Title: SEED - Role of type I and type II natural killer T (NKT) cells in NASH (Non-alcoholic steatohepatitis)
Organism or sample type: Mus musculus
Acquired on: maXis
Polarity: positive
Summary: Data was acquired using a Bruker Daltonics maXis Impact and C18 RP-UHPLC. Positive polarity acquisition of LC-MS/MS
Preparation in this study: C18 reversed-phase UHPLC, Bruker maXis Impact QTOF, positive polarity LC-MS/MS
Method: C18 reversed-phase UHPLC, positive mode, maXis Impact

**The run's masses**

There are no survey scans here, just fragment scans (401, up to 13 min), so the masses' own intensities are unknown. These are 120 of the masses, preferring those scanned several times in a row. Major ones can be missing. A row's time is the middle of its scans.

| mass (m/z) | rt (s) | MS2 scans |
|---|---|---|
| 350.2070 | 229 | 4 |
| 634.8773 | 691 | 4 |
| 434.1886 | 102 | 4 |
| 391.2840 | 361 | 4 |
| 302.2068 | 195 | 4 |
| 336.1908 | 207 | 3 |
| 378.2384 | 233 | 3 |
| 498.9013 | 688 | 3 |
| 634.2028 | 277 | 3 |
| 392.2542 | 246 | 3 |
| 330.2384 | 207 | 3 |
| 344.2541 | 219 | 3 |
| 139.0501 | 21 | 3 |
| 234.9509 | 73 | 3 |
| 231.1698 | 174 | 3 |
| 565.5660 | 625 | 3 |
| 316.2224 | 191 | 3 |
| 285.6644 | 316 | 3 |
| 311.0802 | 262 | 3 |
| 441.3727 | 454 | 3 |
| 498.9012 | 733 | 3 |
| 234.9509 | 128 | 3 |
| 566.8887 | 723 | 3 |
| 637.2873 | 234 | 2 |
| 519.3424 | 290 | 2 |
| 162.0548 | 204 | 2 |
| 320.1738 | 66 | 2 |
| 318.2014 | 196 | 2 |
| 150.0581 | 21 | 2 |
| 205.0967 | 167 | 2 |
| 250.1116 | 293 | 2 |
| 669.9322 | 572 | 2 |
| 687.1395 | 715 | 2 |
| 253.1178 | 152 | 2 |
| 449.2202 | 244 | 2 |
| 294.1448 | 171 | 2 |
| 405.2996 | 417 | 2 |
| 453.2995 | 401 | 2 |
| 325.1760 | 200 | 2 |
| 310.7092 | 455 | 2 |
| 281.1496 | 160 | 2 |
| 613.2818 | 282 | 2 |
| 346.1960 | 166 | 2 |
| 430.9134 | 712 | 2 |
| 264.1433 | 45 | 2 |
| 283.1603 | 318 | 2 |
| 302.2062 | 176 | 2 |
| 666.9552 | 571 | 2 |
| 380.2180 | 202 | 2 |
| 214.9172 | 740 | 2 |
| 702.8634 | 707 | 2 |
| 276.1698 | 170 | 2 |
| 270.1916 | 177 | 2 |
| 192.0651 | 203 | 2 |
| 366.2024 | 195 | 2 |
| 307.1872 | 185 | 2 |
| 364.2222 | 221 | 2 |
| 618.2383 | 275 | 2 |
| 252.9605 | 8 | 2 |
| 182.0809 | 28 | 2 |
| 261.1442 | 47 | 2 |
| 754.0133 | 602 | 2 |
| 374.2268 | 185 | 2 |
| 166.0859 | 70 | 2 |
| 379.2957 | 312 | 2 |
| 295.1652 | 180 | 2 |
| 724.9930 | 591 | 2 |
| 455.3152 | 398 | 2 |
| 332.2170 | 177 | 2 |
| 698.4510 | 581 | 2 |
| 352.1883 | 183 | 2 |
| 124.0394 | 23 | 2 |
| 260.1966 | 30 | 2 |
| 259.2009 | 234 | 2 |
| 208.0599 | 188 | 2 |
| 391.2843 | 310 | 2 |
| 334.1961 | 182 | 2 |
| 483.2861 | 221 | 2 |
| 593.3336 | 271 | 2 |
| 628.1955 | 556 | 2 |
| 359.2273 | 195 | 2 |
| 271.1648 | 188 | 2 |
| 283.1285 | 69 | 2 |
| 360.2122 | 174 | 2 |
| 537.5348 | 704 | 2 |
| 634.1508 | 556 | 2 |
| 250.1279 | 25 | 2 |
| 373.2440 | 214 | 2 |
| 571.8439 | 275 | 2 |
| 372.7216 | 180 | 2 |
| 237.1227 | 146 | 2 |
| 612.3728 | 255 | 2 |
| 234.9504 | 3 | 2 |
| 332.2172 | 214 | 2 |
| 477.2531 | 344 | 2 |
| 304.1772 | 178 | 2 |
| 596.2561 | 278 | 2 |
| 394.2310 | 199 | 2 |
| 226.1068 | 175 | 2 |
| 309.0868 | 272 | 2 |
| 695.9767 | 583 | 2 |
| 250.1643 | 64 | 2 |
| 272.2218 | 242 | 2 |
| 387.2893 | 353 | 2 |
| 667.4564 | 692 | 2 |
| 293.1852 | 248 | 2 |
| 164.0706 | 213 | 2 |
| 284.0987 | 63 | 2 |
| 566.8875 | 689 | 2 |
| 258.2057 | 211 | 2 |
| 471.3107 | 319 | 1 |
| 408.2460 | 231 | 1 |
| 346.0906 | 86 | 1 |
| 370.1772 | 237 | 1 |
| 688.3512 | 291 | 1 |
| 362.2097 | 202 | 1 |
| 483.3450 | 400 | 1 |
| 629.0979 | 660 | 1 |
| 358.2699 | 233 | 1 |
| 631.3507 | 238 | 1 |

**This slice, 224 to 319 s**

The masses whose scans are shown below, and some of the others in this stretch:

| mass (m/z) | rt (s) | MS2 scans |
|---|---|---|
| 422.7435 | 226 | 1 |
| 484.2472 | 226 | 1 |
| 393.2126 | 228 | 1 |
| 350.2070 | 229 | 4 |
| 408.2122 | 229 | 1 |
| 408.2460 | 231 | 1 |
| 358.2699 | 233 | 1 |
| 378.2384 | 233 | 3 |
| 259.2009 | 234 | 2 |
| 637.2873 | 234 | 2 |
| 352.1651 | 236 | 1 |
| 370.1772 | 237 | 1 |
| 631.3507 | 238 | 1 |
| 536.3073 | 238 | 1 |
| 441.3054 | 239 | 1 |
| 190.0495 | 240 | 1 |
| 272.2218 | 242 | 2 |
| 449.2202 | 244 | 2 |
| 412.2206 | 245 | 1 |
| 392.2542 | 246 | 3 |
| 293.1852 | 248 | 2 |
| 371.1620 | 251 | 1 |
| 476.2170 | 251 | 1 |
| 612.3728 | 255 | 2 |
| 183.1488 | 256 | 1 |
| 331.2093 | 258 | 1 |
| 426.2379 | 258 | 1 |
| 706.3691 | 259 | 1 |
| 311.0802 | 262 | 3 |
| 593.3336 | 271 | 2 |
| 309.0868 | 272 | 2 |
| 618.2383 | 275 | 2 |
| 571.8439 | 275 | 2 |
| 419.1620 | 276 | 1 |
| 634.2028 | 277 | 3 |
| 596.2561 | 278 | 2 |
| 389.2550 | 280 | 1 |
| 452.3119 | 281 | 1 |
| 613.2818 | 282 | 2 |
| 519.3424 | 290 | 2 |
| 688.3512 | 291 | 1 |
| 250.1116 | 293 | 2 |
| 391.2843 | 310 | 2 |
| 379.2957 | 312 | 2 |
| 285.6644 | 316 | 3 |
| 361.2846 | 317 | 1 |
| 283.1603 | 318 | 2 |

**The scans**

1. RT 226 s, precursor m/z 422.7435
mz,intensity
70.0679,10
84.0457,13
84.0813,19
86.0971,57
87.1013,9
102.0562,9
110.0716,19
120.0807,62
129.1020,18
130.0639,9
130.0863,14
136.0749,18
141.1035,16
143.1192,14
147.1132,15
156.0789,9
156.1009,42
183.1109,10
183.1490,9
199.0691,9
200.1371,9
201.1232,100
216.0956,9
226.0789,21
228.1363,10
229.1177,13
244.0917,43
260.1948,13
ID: Low-mass fragments fit 147.1132 C6H15N2O2+, 130.0863 C6H12NO2+, 129.1020 C6H13N2O+, 86.0971 C5H12N+, 84.0813 C5H10N+.

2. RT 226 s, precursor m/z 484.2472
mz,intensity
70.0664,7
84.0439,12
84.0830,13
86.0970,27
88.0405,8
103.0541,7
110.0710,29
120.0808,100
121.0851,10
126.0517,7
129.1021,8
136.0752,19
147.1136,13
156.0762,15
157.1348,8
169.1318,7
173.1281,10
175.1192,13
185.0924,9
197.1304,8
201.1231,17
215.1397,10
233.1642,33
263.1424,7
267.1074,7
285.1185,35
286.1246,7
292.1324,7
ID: Low-mass fragments fit 156.0762 C6H10N3O2+, 129.1021 C6H13N2O+, 110.0710 C5H8N3+, 103.0541 C8H7+, 86.0970 C5H12N+, 84.0439 C4H6NO+.

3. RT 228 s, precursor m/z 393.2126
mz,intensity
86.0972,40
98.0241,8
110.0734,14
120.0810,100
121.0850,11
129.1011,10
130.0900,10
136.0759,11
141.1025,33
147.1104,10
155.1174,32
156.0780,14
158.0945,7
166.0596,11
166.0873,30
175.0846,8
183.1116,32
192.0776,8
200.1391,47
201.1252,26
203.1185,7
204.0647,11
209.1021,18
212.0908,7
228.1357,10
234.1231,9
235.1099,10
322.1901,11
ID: Tentatively Leu-Asn-Phe, CC(C)CC(N)C(=O)NC(CC(N)=O)C(=O)NC(Cc1ccccc1)C(=O)O or a related isomer (C19H28N4O5, [M+H]+). Class: Polypeptides.
Fragment ions: m/z 234.1231 C12H16N3O2+; m/z 212.0908 C10H14NO4+; m/z 204.0647 C11H10NO3+; m/z 203.1185 C12H15N2O+; m/z 201.1252 C12H15N3+•; m/z 200.1391 C9H18N3O2+; m/z 192.0776 C9H10N3O2+; m/z 155.1174 C8H15N2O+; m/z 141.1025 C7H13N2O+; m/z 136.0759 C8H10NO+; m/z 98.0241 C4H4NO2+; m/z 86.0972 C5H12N+

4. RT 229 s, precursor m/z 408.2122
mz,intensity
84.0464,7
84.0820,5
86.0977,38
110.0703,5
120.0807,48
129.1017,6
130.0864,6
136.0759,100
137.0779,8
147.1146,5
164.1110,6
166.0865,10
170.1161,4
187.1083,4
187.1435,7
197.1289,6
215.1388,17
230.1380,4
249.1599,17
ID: C20H30N3O6+; most likely C20H29N3O6 as [M+H]+. No structure assigned.
Fragment ions: m/z 249.1599 C14H21N2O2+; m/z 230.1380 C11H20NO4+; m/z 215.1388 C10H19N2O3+; m/z 197.1289 C10H17N2O2+; m/z 187.1435 C9H19N2O2+; m/z 187.1083 C8H15N2O3+; m/z 166.0865 C9H12NO2+; m/z 136.0759 C8H10NO+; m/z 130.0864 C6H12NO2+; m/z 129.1017 C6H13N2O+; m/z 110.0703 C5H8N3+
Ranked candidates for C20H29N3O6 [M+H]+: Glu-Ile-Phe, CCC(C)C(NC(=O)C(N)CCC(=O)O)C(=O)NC(Cc1ccccc1)C(=O)O (0.15); Glu-Leu-Phe, CC(C)CC(NC(=O)C(N)CCC(=O)O)C(=O)NC(Cc1ccccc1)C(=O)O (0.12); something else (0.73)

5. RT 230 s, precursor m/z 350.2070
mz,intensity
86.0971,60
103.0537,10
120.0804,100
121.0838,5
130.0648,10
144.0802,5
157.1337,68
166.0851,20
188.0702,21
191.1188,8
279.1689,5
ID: Tentatively Ala-Leu-Phe, CC(C)CC(NC(=O)C(C)N)C(=O)NC(Cc1ccccc1)C(=O)O or a related isomer (C18H27N3O4, [M+H]+). Class: Polypeptides.
Fragment ions: m/z 191.1188 C11H15N2O+; m/z 188.0702 C11H10NO2+; m/z 157.1337 C8H17N2O+; m/z 144.0802 C10H10N+; m/z 130.0648 C9H8N+; m/z 103.0537 C8H7+; m/z 86.0971 C5H12N+
Ranked candidates for C18H27N3O4 [M+H]+: Ala-Leu-Phe, CC(C)CC(NC(=O)C(C)N)C(=O)NC(Cc1ccccc1)C(=O)O (0.40); Ala-Ile-Phe, CCC(C)C(NC(=O)C(C)N)C(=O)NC(Cc1ccccc1)C(=O)O (0.04); Ala-Phe-Leu, CC(C)CC(NC(=O)C(Cc1ccccc1)NC(=O)C(C)N)C(=O)O (0.03); something else (0.53)

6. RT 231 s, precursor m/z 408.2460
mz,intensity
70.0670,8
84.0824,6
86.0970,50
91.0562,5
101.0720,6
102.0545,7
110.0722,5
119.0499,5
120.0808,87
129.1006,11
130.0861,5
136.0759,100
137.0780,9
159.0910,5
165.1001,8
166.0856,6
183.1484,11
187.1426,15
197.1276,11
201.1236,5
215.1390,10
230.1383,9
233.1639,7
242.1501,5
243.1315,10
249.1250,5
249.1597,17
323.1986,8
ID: Low-mass fragments fit 159.0910 C10H11N2+, 136.0759 C8H10NO+, 130.0861 C6H12NO2+, 102.0545 C4H8NO2+, 86.0970 C5H12N+.

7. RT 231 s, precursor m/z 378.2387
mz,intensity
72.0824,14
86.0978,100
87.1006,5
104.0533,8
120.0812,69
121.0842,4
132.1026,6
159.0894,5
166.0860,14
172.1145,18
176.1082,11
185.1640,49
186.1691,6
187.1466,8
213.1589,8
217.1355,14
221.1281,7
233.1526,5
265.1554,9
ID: Composition C20H32N3O4+; not identified further.

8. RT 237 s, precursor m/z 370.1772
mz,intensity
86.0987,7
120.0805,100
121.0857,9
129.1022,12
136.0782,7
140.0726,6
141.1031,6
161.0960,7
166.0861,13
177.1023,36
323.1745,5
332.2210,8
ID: Low-mass fragments fit 129.1022 C6H13N2O+. Tentative formulas, best first: C20H24N3O4+ 0.12.

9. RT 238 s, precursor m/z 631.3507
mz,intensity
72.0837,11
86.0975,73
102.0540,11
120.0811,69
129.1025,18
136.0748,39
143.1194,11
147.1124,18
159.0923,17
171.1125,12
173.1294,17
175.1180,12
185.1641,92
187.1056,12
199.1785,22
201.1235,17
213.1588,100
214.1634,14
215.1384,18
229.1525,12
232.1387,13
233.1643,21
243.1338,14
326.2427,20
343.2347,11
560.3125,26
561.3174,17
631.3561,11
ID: Low-mass fragments fit 159.0923 C10H11N2+, 147.1124 C6H15N2O2+, 129.1025 C6H13N2O+.

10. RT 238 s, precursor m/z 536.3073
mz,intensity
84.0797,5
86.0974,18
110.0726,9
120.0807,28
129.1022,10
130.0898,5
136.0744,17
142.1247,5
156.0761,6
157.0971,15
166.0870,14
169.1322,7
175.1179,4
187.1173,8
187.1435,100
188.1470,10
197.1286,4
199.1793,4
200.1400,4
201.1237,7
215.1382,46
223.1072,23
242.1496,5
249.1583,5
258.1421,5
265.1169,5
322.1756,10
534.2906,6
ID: Ion formula probably C26H42N5O7+.
Fragment ions: m/z 322.1756 C16H24N3O4+; m/z 242.1496 C11H20N3O3+; m/z 223.1072 C11H15N2O3+; m/z 215.1382 C10H19N2O3+; m/z 201.1237 C9H17N2O3+; m/z 200.1400 C9H18N3O2+; m/z 197.1286 C10H17N2O2+; m/z 187.1435 C9H19N2O2+; m/z 175.1179 C6H15N4O2+; m/z 166.0870 C9H12NO2+; m/z 157.0971 C7H13N2O2+; m/z 156.0761 C6H10N3O2+; m/z 136.0744 C6H8N4+•; m/z 129.1022 C6H13N2O+

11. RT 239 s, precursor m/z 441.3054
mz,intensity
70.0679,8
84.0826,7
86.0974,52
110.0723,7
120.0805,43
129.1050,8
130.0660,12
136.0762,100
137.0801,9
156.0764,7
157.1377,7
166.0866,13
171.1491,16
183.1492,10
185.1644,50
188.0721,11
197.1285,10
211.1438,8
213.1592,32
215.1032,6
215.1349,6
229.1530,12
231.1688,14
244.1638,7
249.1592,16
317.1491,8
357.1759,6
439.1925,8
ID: Ion formula probably C22H41N4O5+.
Fragment ions: m/z 249.1592 C14H21N2O2+; m/z 215.1032 C9H15N2O4+; m/z 213.1592 C11H21N2O2+; m/z 211.1438 C11H19N2O2+; m/z 197.1285 C10H17N2O2+; m/z 185.1644 C10H21N2O+; m/z 183.1492 C10H19N2O+; m/z 171.1491 C9H19N2O+; m/z 166.0866 C9H12NO2+; m/z 156.0764 C6H10N3O2+; m/z 136.0762 C8H10NO+; m/z 130.0660 C9H8N+

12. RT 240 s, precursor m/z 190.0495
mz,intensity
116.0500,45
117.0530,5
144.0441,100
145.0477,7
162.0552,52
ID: [M+H]+ of C10H7NO3, probably Kynurenic acid, O=C(O)c1cc(=O)c2ccccc2[nH]1. Class: Quinolines and derivatives.
Fragment ions: m/z 162.0552 C9H8NO2+ (CO lost); m/z 144.0441 C9H6NO+ (CH2O2 lost); m/z 116.0500 C8H6N+ (C2H2O3 lost)
Ranked candidates for C10H7NO3 [M+H]+: Kynurenic acid, O=C(O)c1cc(=O)c2ccccc2[nH]1 (0.89); something else (0.11)

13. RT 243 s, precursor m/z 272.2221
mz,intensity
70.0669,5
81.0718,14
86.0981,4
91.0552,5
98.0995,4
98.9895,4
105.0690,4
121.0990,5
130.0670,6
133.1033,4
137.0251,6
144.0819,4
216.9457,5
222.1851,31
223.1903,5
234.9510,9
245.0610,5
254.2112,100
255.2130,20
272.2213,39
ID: Losses from the precursor: H2O to 254.2112. Tentative formulas, best first: C15H30NO3+ 0.63. The first would be C15H29NO3 as [M+H]+. Assuming C15H30NO3+: fragments: 254.2112 C15H28NO2+, 222.1851 C14H24NO+, 105.0690 C8H9+.

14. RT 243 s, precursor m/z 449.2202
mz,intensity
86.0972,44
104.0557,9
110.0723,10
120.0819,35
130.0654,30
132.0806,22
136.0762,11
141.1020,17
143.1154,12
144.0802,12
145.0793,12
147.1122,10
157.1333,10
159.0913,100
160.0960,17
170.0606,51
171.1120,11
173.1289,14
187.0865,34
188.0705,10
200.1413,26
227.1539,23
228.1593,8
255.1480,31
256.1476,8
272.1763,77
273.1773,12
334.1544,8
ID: C22H33N4O4S+; most likely C22H32N4O4S as [M+H]+. No structure assigned.
Fragment ions: m/z 334.1544 C20H20N3O2+; m/z 272.1763 C16H22N3O+; m/z 256.1476 C12H22N3OS+; m/z 227.1539 C15H19N2+; m/z 188.0705 C11H10NO2+; m/z 187.0865 C11H11N2O+; m/z 173.1289 C8H17N2O2+; m/z 171.1120 C8H15N2O2+; m/z 170.0606 C11H8NO+; m/z 159.0913 C10H11N2+; m/z 157.1333 C8H17N2O+; m/z 147.1122 C6H15N2O2+; m/z 145.0793 C6H13N2S+; m/z 144.0802 C10H10N+; m/z 141.1020 C7H13N2O+; m/z 136.0762 C8H10NO+; m/z 132.0806 C9H10N+; m/z 130.0654 C9H8N+; m/z 86.0972 C5H12N+
Ranked candidates for C22H32N4O4S [M+H]+: CSCCC(NC(=O)C(CC(C)C)NC(=O)C(N)Cc1c[nH]c2ccccc12)C(=O)O (0.15); CCC(C)C(NC(=O)C(N)Cc1c[nH]c2ccccc12)C(=O)NC(CCSC)C(=O)O (0.14); something else (0.71)

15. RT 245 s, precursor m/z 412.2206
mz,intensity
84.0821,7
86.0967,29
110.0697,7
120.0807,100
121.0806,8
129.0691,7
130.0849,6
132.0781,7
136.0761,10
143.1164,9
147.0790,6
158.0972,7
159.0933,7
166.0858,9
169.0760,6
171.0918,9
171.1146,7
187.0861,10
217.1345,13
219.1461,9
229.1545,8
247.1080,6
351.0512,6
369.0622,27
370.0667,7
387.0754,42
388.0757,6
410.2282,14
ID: Low-mass fragments fit 171.0918 C11H11N2+, 136.0761 C8H10NO+, 86.0967 C5H12N+.

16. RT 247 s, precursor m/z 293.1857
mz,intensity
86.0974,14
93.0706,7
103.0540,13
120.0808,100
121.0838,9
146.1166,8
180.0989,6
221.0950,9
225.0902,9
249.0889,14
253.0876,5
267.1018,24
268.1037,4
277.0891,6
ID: Ion formula probably C16H25N2O3+. The call may need more than this one scan.
Fragment ions: m/z 146.1166 C7H16NO2+; m/z 103.0540 C8H7+; m/z 93.0706 C7H9+

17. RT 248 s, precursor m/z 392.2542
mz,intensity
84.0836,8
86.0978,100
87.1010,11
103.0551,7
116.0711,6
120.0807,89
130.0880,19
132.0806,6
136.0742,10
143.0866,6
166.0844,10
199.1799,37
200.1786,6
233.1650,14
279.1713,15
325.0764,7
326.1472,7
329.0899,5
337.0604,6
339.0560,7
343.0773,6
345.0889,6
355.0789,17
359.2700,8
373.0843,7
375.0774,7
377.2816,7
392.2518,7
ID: Ion formula probably C21H34N3O4+. This scan alone may not settle the call.

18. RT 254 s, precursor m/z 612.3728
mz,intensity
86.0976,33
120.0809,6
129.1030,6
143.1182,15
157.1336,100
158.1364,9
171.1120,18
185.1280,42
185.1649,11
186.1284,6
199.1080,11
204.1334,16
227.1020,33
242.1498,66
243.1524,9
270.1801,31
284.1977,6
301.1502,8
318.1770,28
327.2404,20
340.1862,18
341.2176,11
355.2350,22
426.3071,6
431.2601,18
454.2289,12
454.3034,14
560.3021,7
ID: Low-mass fragments fit 157.1336 C8H17N2O+, 143.1182 C7H15N2O+.

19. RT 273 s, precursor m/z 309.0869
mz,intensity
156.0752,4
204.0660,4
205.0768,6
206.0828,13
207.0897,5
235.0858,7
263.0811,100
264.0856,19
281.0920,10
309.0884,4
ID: [M+H]+ of C17H12N2O4, probably Flazin, O=C(O)c1cc2c([nH]c3ccccc32)c(-c2ccc(CO)o2)n1. Class: Harmala alkaloids.
Fragment ions: m/z 309.0884 C17H13N2O4+ precursor; m/z 281.0920 C16H13N2O3+ (CO lost); m/z 263.0811 C16H11N2O2+ (CH2O2 lost); m/z 235.0858 C15H11N2O+ (C2H2O3 lost); m/z 206.0828 C14H10N2+•; m/z 205.0768 C14H9N2+; m/z 204.0660 C11H10NO3+
Ranked candidates for C17H12N2O4 [M+H]+: Flazin, O=C(O)c1cc2c([nH]c3ccccc32)c(-c2ccc(CO)o2)n1 (0.80); something else (0.20)

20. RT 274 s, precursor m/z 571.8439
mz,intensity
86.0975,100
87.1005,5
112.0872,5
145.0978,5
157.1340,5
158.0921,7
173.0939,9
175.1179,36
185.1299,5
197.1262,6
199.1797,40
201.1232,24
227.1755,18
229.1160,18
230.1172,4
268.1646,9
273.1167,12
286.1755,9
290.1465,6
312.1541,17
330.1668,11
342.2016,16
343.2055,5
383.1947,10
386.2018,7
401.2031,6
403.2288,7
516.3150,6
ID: Low-mass fragments fit 158.0921 C6H12N3O2+, 157.1340 C8H17N2O+.

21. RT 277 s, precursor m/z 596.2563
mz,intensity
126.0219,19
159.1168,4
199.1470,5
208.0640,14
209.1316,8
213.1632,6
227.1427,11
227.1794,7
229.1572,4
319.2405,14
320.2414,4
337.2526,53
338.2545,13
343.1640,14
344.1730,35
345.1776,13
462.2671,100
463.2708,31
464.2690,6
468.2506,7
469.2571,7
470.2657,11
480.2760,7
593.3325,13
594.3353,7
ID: Composition C26H46NO10S2+; not identified further. Class: Steroids and steroid derivatives.
Fragment ions: m/z 344.1730 C13H30NO7S+; m/z 343.1640 C17H29NO2S2+•; m/z 337.2526 C24H33O+; m/z 319.2405 C24H31+; m/z 227.1794 C17H23+; m/z 227.1427 C16H19O+; m/z 213.1632 C16H21+; m/z 209.1316 C16H17+; m/z 208.0640 C7H14NO4S+; m/z 159.1168 C12H15+; m/z 126.0219 C2H8NO3S+

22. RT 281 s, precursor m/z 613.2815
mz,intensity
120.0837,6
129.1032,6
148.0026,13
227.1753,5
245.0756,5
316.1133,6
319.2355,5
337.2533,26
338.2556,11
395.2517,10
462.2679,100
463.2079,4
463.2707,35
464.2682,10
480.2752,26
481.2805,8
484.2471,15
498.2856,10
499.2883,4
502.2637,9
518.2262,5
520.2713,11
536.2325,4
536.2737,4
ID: Ion formula probably C26H49N2O10S2+.
Fragment ions: m/z 536.2325 C24H42NO8S2+ (C2H7NO2 lost); m/z 520.2713 C25H44O9S+•; m/z 484.2471 C25H40O7S+•; m/z 464.2682 C22H42NO7S+; m/z 463.2079 C24H35N2O3S2+; m/z 462.2679 C22H40NO9+; m/z 395.2517 C25H35N2S+; m/z 227.1753 C12H23N2O2+
Ranked candidates for C26H45NO10S2 [M+NH4]+: 3-Sulfocholyltaurine, CC(CCC(=O)NCCS(=O)(=O)O)C1CCC2C3C(O)CC4CC(OS(=O)(=O)O)CCC4(C)C3CC(O)C12C (0.42); CC(CCC(=O)NCCS(=O)(=O)O)C1CCC2C3C(OS(=O)(=O)O)CC4CC(O)CCC4(C)C3CC(O)C12C (0.06); something else (0.52)

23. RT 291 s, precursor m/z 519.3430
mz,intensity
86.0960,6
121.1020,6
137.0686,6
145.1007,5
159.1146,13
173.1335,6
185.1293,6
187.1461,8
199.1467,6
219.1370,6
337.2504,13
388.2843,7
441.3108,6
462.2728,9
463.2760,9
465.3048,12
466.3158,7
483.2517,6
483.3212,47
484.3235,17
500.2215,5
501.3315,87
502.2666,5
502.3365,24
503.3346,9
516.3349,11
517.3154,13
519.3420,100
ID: Ion formula probably C29H47N2O6+.
Fragment ions: m/z 519.3420 C29H47N2O6+ precursor; m/z 501.3315 C29H45N2O5+ (H2O lost); m/z 483.3212 C29H43N2O4+ (2 H2O lost); m/z 466.3158 C26H44NO6+ (C3H3N lost); m/z 462.2728 C25H38N2O6+•; m/z 441.3108 C27H41N2O3+ (C2H6O3 lost); m/z 388.2843 C24H38NO3+; m/z 219.1370 C14H19O2+; m/z 185.1293 C9H17N2O2+; m/z 145.1007 C11H13+; m/z 121.1020 C9H13+; m/z 86.0960 C5H12N+

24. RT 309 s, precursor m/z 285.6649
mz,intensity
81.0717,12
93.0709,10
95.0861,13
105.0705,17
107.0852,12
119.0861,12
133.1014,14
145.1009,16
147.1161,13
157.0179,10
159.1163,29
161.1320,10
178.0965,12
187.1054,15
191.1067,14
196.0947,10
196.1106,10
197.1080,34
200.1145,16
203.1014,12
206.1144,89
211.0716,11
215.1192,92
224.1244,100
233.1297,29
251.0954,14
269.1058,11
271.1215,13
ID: No annotation.

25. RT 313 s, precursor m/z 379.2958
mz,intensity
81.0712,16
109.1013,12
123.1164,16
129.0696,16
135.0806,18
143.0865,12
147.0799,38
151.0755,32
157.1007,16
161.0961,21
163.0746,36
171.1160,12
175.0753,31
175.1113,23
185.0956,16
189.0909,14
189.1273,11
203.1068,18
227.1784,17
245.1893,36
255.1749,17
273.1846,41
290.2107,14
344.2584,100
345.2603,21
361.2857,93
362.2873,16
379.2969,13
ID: C22H39N2O3+; most likely C22H38N2O3 as [M+H]+. No structure assigned.
Fragment ions: m/z 379.2969 C22H39N2O3+ precursor; m/z 361.2857 C22H37N2O2+ (H2O lost); m/z 344.2584 C22H34NO2+ (H2O + NH3 lost); m/z 290.2107 C18H28NO2+ (C4H11NO lost); m/z 245.1893 C17H25O+; m/z 203.1068 C13H15O2+; m/z 189.1273 C13H17O+; m/z 189.0909 C12H13O2+; m/z 185.0956 C13H13O+; m/z 175.1113 C12H15O+; m/z 175.0753 C11H11O2+; m/z 171.1160 C13H15+; m/z 163.0746 C10H11O2+; m/z 161.0961 C11H13O+; m/z 157.1007 C12H13+; m/z 151.0755 C9H11O2+; m/z 147.0799 C10H11O+; m/z 143.0865 C11H11+; m/z 135.0806 C9H11O+; m/z 129.0696 C10H9+; m/z 123.1164 C9H15+; m/z 109.1013 C8H13+

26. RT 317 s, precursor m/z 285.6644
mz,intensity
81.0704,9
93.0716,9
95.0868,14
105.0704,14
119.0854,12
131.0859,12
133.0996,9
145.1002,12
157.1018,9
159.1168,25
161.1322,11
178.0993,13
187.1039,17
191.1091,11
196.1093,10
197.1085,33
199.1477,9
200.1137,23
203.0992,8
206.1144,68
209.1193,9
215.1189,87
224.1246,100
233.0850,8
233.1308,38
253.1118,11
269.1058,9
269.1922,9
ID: Low-mass fragments fit 81.0704 C6H9+.

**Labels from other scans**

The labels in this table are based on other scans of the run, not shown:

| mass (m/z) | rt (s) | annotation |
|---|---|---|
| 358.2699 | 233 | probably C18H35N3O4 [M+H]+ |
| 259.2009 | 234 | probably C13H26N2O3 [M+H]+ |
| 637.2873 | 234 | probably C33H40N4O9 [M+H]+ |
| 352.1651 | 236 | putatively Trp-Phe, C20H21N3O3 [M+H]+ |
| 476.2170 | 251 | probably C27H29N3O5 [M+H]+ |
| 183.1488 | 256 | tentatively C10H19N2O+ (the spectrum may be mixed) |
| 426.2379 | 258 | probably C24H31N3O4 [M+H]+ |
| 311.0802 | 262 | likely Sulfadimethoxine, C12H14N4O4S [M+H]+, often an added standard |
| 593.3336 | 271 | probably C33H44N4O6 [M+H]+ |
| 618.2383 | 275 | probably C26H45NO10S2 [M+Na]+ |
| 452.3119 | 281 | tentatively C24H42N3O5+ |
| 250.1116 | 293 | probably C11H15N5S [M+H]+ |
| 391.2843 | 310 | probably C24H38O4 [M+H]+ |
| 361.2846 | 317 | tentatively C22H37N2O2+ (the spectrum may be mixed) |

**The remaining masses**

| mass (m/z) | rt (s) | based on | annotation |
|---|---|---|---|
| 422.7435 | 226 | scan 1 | unlabelled |
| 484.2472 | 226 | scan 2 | unlabelled |
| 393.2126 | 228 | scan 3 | tentatively Leu-Asn-Phe or an isomer, C19H28N4O5 [M+H]+ |
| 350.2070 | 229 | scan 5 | tentatively Ala-Leu-Phe or an isomer, C18H27N3O4 [M+H]+ |
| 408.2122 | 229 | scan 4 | probably C20H29N3O6 [M+H]+ |
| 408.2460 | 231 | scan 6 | unlabelled |
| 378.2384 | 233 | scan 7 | probably C20H32N3O4+ |
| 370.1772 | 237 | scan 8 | unlabelled |
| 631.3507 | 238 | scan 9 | unlabelled |
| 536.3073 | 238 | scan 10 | tentatively C26H42N5O7+ |
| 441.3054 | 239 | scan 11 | tentatively C22H41N4O5+ |
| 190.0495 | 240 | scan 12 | likely Kynurenic acid, C10H7NO3 [M+H]+ |
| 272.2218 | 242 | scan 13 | unlabelled |
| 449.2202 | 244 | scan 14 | probably C22H32N4O4S [M+H]+ |
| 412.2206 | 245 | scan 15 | unlabelled |
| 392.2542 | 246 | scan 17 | tentatively C21H34N3O4+ |
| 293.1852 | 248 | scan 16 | tentatively C16H25N2O3+ |
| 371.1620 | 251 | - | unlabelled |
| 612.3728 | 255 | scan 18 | unlabelled |
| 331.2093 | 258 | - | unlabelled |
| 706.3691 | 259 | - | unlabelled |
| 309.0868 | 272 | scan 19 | likely Flazin, C17H12N2O4 [M+H]+ |
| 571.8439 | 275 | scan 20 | unlabelled |
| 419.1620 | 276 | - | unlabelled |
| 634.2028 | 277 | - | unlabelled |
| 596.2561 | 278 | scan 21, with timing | probably [M+H]+ of the molecule that gives 618.2383 (C26H45NO10S2) |
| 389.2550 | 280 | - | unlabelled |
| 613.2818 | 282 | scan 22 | tentatively C26H49N2O10S2+ |
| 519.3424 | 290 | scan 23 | tentatively C29H47N2O6+ |
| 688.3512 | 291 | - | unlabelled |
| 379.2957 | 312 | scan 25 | probably C22H38N2O3 [M+H]+ |
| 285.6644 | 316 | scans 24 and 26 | unlabelled |
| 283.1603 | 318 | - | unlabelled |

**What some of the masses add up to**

- At 275 s, 2 masses probably come from one molecule, C26H45NO10S2: 618.2383 [M+Na]+ and 596.2561 [M+H]+.